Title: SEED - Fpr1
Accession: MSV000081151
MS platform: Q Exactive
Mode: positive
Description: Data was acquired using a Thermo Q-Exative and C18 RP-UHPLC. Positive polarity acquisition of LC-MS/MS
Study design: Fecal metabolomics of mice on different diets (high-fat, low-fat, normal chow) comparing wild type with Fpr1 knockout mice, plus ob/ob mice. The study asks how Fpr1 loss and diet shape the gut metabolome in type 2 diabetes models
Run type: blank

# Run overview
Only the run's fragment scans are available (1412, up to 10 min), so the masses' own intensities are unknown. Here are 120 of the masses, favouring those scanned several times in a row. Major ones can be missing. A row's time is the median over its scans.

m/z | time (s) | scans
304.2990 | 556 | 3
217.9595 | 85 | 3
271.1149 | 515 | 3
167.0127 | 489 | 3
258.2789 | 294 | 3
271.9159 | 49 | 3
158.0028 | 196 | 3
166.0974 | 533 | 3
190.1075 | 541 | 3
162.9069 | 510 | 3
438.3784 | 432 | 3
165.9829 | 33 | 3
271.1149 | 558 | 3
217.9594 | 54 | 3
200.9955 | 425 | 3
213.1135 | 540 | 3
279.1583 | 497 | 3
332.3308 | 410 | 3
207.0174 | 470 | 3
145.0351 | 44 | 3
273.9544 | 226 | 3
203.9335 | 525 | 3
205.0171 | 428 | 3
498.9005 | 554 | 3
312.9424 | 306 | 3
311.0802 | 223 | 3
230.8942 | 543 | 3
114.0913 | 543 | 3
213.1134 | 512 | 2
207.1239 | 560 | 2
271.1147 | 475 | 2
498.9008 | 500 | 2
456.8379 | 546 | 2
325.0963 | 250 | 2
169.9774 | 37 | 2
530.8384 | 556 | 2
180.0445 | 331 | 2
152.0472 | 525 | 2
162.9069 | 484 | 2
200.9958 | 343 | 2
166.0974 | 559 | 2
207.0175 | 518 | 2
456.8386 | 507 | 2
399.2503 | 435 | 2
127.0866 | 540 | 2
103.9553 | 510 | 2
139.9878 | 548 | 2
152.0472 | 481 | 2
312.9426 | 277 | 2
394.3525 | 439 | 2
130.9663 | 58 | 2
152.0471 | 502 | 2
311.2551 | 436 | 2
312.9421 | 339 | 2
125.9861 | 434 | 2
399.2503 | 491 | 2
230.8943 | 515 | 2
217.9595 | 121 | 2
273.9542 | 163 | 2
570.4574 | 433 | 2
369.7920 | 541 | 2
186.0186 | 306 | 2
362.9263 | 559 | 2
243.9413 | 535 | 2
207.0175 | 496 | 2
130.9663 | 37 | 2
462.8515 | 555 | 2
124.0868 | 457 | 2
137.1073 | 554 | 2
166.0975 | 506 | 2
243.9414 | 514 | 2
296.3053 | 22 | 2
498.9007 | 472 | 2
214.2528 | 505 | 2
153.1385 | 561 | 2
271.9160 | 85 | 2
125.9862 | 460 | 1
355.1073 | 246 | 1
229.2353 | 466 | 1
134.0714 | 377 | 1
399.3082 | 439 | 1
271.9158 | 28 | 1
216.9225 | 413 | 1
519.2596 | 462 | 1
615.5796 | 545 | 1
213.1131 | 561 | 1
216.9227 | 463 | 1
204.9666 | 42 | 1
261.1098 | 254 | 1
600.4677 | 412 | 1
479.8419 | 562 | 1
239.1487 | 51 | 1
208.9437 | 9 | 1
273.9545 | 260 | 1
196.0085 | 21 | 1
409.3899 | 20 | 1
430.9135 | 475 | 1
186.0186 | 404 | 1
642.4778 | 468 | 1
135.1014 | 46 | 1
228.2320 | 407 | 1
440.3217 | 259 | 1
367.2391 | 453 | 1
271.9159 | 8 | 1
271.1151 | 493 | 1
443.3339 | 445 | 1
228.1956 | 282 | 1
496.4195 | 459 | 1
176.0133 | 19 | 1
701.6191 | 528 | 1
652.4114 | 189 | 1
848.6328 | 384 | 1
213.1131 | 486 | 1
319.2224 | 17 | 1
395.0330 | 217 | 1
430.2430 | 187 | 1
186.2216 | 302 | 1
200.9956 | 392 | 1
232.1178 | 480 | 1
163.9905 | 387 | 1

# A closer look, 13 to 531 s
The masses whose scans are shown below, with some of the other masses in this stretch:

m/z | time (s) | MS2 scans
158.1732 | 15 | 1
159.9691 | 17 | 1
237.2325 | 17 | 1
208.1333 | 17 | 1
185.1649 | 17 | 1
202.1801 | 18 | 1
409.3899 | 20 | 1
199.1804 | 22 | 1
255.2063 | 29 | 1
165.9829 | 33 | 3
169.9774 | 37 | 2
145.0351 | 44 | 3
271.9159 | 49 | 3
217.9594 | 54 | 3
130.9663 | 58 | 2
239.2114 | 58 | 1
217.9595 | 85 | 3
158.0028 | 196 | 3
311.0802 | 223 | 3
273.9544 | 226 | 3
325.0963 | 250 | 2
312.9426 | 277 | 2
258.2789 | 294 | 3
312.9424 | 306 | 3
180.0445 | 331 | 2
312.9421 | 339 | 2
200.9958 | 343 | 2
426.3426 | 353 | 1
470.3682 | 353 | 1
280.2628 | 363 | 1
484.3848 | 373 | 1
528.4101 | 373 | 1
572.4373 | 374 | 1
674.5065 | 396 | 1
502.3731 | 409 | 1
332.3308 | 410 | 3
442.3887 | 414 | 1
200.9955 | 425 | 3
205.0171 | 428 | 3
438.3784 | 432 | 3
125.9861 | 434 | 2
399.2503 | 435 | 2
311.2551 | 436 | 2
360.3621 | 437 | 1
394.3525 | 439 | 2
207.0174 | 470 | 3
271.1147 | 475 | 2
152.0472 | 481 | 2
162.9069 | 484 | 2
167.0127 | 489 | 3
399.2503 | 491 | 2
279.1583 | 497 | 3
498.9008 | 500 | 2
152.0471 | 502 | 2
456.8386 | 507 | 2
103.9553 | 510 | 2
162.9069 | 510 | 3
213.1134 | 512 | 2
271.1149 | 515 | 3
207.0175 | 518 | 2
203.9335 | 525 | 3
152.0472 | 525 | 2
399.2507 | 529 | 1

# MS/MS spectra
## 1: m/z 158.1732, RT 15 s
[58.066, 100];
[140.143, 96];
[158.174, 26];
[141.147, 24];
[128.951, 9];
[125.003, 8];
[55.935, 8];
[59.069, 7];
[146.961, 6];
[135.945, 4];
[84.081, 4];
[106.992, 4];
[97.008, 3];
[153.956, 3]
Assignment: Tentatively 4-Amino-2,2,6,6-tetramethylpyridine, CC1(C)CC(N)CC(C)(C)N1 or a related isomer (C9H20N2, [M+H]+). What was isolated is the M+1 isotope of that ion. Estimated probability 0.53.

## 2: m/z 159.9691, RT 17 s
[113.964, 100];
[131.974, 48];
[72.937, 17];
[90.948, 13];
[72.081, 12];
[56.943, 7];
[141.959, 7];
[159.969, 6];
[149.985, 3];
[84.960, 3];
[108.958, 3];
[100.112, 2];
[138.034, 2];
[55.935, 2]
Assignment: Reads as inorganic or metal-containing ion. Estimated probability 0.80.

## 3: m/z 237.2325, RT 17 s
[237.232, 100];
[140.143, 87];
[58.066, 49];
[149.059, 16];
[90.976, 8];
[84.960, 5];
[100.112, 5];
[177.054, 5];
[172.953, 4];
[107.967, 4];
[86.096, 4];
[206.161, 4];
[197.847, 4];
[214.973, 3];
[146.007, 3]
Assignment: Likely formula C15H28N2 ([M+H]+, ion C15H29N2+). Estimated probability 0.84.
Peak assignments: m/z 237.232 precursor; m/z 140.143 C9H18N+ loss of C6H11N; m/z 100.112 C6H14N+; m/z 86.096 C5H12N+; m/z 58.066 C3H8N+

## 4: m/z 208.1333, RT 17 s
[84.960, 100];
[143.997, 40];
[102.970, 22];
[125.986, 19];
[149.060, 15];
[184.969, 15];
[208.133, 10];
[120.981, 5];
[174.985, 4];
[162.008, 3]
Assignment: Best ion formula, uncertain: C12H18NO2+. Some main peaks are unassigned, so the spectrum may be mixed.

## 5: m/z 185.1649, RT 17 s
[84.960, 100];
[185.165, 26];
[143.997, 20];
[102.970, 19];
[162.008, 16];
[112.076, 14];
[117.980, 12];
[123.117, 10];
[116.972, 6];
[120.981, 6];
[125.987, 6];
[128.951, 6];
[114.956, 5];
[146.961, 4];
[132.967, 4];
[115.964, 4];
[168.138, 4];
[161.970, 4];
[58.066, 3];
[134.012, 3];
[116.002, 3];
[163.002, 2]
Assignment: Best ion formula, uncertain: C10H21N2O+. This spectrum alone may not be enough to confirm it. Some main peaks are unassigned, so the spectrum may be mixed.

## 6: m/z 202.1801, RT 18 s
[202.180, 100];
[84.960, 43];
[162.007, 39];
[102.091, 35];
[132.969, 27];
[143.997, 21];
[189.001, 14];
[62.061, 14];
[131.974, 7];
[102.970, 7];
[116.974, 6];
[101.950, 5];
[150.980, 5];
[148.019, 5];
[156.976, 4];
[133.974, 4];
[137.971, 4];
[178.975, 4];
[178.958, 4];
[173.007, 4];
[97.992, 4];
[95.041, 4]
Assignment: Best ion formula, uncertain: C11H24NO2+.

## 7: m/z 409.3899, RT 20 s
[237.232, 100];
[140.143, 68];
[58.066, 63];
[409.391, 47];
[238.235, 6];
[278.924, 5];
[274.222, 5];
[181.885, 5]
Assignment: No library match. Ranked ion formulas (unconfirmed): C24H49N4O+ 0.19.

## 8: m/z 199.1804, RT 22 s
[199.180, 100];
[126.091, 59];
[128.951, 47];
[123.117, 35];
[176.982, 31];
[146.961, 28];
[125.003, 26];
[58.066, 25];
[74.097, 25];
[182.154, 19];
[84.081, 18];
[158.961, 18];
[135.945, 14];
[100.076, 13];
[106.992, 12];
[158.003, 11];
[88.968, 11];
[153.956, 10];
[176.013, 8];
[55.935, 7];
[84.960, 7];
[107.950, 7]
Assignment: Best ion formula, uncertain: C11H23N2O+. This spectrum alone may not be enough to confirm it.

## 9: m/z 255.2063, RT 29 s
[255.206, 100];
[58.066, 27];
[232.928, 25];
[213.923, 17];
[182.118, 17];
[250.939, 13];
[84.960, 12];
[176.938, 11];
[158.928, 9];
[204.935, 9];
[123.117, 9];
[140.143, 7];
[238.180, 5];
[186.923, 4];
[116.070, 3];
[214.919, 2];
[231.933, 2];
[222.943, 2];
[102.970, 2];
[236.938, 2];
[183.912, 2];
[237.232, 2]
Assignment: Best ion formula, uncertain: C14H27N2O2+.

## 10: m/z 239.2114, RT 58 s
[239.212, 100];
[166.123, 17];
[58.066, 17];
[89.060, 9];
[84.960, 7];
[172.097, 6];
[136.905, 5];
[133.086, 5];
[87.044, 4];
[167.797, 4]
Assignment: Best ion formula, uncertain: C14H27N2O+.

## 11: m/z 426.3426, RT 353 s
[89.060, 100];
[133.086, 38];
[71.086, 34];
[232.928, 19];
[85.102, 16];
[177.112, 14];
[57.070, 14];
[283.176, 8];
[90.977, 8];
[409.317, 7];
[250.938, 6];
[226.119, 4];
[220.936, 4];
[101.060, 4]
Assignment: Tentatively CCCCCCCCCOCCOCCOCCOCCOCCOCCO or a related isomer (C21H44O7, [M+NH4]+). Estimated probability 0.51. Likely class: Organooxygen compounds.
Peak assignments: m/z 409.317 C21H45O7+ loss of NH3; m/z 283.176 C12H27O7+; m/z 177.112 C8H17O4+; m/z 133.086 C6H13O3+; m/z 89.060 C4H9O2+; m/z 85.102 C6H13+; m/z 71.086 C5H11+; m/z 57.070 C4H9+
Structure candidates for C21H44O7 [M+NH4]+, most likely first: CCCCCCCCCOCCOCCOCCOCCOCCOCCO 0.37; CC(C)CCCCCCOCCOCCOCCOCCOCCOCCO (in silico) 0.04; other 0.59

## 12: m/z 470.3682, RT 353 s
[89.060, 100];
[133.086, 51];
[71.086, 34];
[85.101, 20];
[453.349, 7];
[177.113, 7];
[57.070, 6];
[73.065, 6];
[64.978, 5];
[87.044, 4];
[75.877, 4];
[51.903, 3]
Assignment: Tentatively CCCCCCCCCOCCOCCOCCOCCOCCOCCOCCO or a related isomer (C23H48O8, [M+NH4]+). Estimated probability 0.52. Likely class: Organooxygen compounds.
Peak assignments: m/z 177.113 C8H17O4+; m/z 133.086 C6H13O3+; m/z 89.060 C4H9O2+; m/z 87.044 C4H7O2+; m/z 85.101 C6H13+; m/z 73.065 C4H9O+; m/z 71.086 C5H11+; m/z 57.070 C4H9+
Structure candidates for C23H48O8 [M+NH4]+, most likely first: CCCCCCCCCOCCOCCOCCOCCOCCOCCOCCO 0.41; CCC(C)CCCCCOCCOCCOCCOCCOCCOCCOCCO (in silico) 0.03; CC(C)CCCCCCOCCOCCOCCOCCOCCOCCOCCO (in silico) 0.03; other 0.53

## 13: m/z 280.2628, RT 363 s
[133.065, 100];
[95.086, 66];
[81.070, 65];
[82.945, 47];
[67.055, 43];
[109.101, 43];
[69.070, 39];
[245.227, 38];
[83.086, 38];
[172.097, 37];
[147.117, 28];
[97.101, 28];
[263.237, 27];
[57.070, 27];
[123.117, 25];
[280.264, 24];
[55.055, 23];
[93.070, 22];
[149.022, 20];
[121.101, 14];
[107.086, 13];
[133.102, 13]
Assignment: Ion formula C18H34NO+; adduct and structure open. Estimated probability 1.00.
Peak assignments: m/z 280.264 precursor; m/z 263.237 C18H31O+ loss of NH3; m/z 245.227 C18H29+ loss of H2O + NH3; m/z 147.117 C11H15+; m/z 133.102 C10H13+; m/z 123.117 C9H15+; m/z 121.101 C9H13+; m/z 109.101 C8H13+; m/z 107.086 C8H11+; m/z 97.101 C7H13+; m/z 95.086 C7H11+; m/z 93.070 C7H9+; m/z 83.086 C6H11+; m/z 81.070 C6H9+; m/z 69.070 C5H9+; m/z 67.055 C5H7+; m/z 57.070 C4H9+; m/z 55.055 C4H7+

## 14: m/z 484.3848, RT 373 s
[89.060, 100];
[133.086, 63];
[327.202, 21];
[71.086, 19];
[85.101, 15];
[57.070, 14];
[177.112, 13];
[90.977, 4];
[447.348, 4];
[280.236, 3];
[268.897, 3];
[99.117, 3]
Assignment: Tentatively CCCCCCCCCCOCCOCCOCCOCCOCCOCCOCCO or a related isomer (C24H50O8, [M+NH4]+). Estimated probability 0.53. Likely class: Organooxygen compounds.
Peak assignments: m/z 327.202 C14H31O8+; m/z 177.112 C8H17O4+; m/z 133.086 C6H13O3+; m/z 89.060 C4H9O2+; m/z 85.101 C6H13+; m/z 71.086 C5H11+; m/z 57.070 C4H9+
Structure candidates for C24H50O8 [M+NH4]+, most likely first: CCCCCCCCCCOCCOCCOCCOCCOCCOCCOCCO 0.38; other 0.62

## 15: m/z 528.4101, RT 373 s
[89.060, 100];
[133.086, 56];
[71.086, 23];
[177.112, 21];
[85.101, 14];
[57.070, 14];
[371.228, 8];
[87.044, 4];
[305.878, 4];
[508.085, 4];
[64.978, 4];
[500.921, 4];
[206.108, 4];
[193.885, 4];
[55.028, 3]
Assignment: Tentatively CCCCCCCCCCOCCOCCOCCOCCOCCOCCOCCOCCO or a related isomer (C26H54O9, [M+NH4]+). Estimated probability 0.70. Likely class: Organooxygen compounds.
Peak assignments: m/z 371.228 C16H35O9+; m/z 177.112 C8H17O4+; m/z 133.086 C6H13O3+; m/z 89.060 C4H9O2+; m/z 87.044 C4H7O2+; m/z 85.101 C6H13+; m/z 71.086 C5H11+; m/z 57.070 C4H9+

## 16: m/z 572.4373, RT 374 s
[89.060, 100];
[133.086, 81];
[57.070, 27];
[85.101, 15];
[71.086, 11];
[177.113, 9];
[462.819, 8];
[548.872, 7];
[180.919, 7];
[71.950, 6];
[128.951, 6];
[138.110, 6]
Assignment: Tentatively CCCCCCCCCCOCCOCCOCCOCCOCCOCCOCCOCCOCCO or a related isomer (C28H58O10, [M+NH4]+). Estimated probability 0.51. Likely class: Organooxygen compounds.
Peak assignments: m/z 177.113 C8H17O4+; m/z 133.086 C6H13O3+; m/z 89.060 C4H9O2+; m/z 85.101 C6H13+; m/z 71.086 C5H11+; m/z 57.070 C4H9+

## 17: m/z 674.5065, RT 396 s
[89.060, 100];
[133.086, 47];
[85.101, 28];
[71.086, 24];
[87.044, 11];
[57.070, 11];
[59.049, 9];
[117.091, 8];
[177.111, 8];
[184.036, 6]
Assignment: Tentatively CCCCCCCCCCCOCCOCCOCCOCCOCCOCCOCCOCCOCCOCCOCCO or a related isomer (C33H68O12, [M+NH4]+). Estimated probability 0.66. Likely class: Organooxygen compounds.
Peak assignments: m/z 177.111 C8H17O4+; m/z 133.086 C6H13O3+; m/z 117.091 C6H13O2+; m/z 89.060 C4H9O2+; m/z 87.044 C4H7O2+; m/z 85.101 C6H13+; m/z 71.086 C5H11+; m/z 59.049 C3H7O+; m/z 57.070 C4H9+

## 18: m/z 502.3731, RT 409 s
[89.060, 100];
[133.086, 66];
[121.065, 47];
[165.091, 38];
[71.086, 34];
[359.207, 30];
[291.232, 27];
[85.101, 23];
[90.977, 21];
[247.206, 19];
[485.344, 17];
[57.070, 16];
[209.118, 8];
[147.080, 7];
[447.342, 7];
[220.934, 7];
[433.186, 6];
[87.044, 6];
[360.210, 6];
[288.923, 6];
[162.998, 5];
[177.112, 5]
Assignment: Likely formula C27H48O7 ([M+NH4]+, ion C27H52NO7+). Estimated probability 0.96. Likely class: Benzene and substituted derivatives.
Peak assignments: m/z 359.207 C18H31O7+; m/z 247.206 C17H27O+; m/z 209.118 C12H17O3+; m/z 165.091 C10H13O2+; m/z 147.080 C10H11O+; m/z 121.065 C8H9O+; m/z 87.044 C4H7O2+; m/z 85.101 C6H13+; m/z 71.086 C5H11+; m/z 57.070 C4H9+
Structure candidates for C27H48O7 [M+NH4]+, most likely first: CCCCCCC(C)(C)c1ccc(OCCOCCOCCOCCOCCOCCO)cc1 0.21; CCCCCCCCCc1ccc(OCCOCCOCCOCCOCCOCCO)cc1 0.14; other 0.65

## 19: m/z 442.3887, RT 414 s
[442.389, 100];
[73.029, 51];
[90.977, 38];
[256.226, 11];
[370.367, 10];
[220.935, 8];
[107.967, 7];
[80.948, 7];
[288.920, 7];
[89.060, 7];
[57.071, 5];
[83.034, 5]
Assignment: Ion formula C26H52NO4+; adduct and structure open. This scan alone may not settle the call. Estimated probability 0.90.
Peak assignments: m/z 442.389 precursor; m/z 370.367 C23H48NO2+ loss of C3H4O2; m/z 256.226 C15H30NO2+; m/z 73.029 C3H5O2+; m/z 57.071 C4H9+

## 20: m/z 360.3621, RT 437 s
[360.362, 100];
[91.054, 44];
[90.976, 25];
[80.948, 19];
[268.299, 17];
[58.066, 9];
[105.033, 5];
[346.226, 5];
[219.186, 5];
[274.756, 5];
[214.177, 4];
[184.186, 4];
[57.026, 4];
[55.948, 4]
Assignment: [M]+ of C25H46N; probably Cetalkonium, CCCCCCCCCCCCCCCC[N+](C)(C)Cc1ccccc1 or a near isomer.

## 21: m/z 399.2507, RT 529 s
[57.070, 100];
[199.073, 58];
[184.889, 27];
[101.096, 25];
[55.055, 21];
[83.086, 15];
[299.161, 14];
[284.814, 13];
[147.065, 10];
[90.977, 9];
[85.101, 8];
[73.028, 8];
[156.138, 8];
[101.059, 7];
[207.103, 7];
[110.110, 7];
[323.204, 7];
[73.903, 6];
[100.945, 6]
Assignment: Likely Tri(butoxyethyl)phosphate, CCCCOCCOP(=O)(OCCOCCCC)OCCOCCCC (C18H39O7P, [M+H]+). Estimated probability 0.90. Likely class: Organic phosphoric acids and derivatives.
Peak assignments: m/z 299.161 C12H28O6P+ (piece *OP(=O)(OCCOCCCC)OCCOCCCC); m/z 207.103 C12H15O3+; m/z 199.073 C6H16O5P+; m/z 147.065 C6H11O4+; m/z 101.096 C6H13O+ (piece *CCOCCCC); m/z 101.059 C5H9O2+; m/z 85.101 C6H13+; m/z 83.086 C6H11+; m/z 73.028 C3H5O2+; m/z 57.070 C4H9+ (piece *CCCC); m/z 55.055 C4H7+
Structure candidates for C18H39O7P [M+H]+, most likely first: Tri(butoxyethyl)phosphate, CCCCOCCOP(=O)(OCCOCCCC)OCCOCCCC 0.90; other 0.10

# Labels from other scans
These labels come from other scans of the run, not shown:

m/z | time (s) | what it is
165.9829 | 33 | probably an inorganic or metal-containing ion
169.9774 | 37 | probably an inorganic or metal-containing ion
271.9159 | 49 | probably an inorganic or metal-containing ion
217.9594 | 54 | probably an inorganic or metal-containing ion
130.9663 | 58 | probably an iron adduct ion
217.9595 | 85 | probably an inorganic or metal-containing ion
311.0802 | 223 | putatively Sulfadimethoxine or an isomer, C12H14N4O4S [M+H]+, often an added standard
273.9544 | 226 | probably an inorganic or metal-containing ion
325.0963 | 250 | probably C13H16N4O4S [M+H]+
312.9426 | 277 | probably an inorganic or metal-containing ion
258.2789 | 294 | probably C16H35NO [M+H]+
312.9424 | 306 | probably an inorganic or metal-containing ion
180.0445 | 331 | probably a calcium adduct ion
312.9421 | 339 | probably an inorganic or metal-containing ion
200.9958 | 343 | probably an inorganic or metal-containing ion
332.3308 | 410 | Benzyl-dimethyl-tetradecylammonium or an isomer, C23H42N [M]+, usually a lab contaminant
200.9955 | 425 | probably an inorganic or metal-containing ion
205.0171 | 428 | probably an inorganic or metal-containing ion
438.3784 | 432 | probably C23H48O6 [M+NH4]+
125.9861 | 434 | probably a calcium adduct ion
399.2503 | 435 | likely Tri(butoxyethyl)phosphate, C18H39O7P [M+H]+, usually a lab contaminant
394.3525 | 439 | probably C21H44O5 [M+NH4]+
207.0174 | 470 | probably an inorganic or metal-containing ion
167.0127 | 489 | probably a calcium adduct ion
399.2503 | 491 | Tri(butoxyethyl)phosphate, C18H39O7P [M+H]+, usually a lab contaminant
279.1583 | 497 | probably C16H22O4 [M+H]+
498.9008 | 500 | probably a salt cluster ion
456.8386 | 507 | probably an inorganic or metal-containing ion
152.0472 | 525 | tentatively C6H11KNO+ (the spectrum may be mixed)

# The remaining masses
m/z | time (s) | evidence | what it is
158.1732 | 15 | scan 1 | perhaps an isotope peak of C9H21N2+
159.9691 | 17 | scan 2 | probably an inorganic or metal-containing ion
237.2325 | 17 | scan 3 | probably C15H28N2 [M+H]+
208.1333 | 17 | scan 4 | tentatively C12H18NO2+ (the spectrum may be mixed)
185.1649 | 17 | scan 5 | tentatively C10H21N2O+ (the spectrum may be mixed)
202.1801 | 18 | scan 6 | tentatively C11H24NO2+
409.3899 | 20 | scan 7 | unlabelled
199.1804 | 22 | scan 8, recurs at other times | tentatively C11H23N2O+ (perhaps background, or a peak's tail)
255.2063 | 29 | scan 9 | tentatively C14H27N2O2+
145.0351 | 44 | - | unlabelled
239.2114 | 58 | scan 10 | tentatively C14H27N2O+
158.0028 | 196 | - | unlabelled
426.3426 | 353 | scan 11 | tentatively CCCCCCCCCOCCOCCOCCOCCOCCOCCO or an isomer, C21H44O7 [M+NH4]+, usually a lab contaminant
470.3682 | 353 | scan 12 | tentatively CCCCCCCCCOCCOCCOCCOCCOCCOCCOCCO or an isomer, C23H48O8 [M+NH4]+, usually a lab contaminant
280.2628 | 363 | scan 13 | C18H34NO+
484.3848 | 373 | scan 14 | tentatively CCCCCCCCCCOCCOCCOCCOCCOCCOCCOCCO or an isomer, C24H50O8 [M+NH4]+, usually a lab contaminant
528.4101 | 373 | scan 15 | tentatively CCCCCCCCCCOCCOCCOCCOCCOCCOCCOCCOCCO or an isomer, C26H54O9 [M+NH4]+, usually a lab contaminant
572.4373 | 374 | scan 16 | tentatively CCCCCCCCCCOCCOCCOCCOCCOCCOCCOCCOCCOCCO or an isomer, C28H58O10 [M+NH4]+, usually a lab contaminant
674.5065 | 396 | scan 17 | tentatively CCCCCCCCCCCOCCOCCOCCOCCOCCOCCOCCOCCOCCOCCOCCO or an isomer, C33H68O12 [M+NH4]+, usually a lab contaminant
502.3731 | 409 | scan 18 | probably C27H48O7 [M+NH4]+
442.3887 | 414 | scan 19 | probably C26H52NO4+
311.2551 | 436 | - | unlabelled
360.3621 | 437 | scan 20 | likely Cetalkonium or an isomer, C25H46N [M]+, usually a lab contaminant
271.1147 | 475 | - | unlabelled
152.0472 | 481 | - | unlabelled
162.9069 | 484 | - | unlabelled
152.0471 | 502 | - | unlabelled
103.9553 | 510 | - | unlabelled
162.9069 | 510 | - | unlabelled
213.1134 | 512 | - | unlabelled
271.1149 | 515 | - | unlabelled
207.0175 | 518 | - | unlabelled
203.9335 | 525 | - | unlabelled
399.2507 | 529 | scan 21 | likely Tri(butoxyethyl)phosphate, C18H39O7P [M+H]+, usually a lab contaminant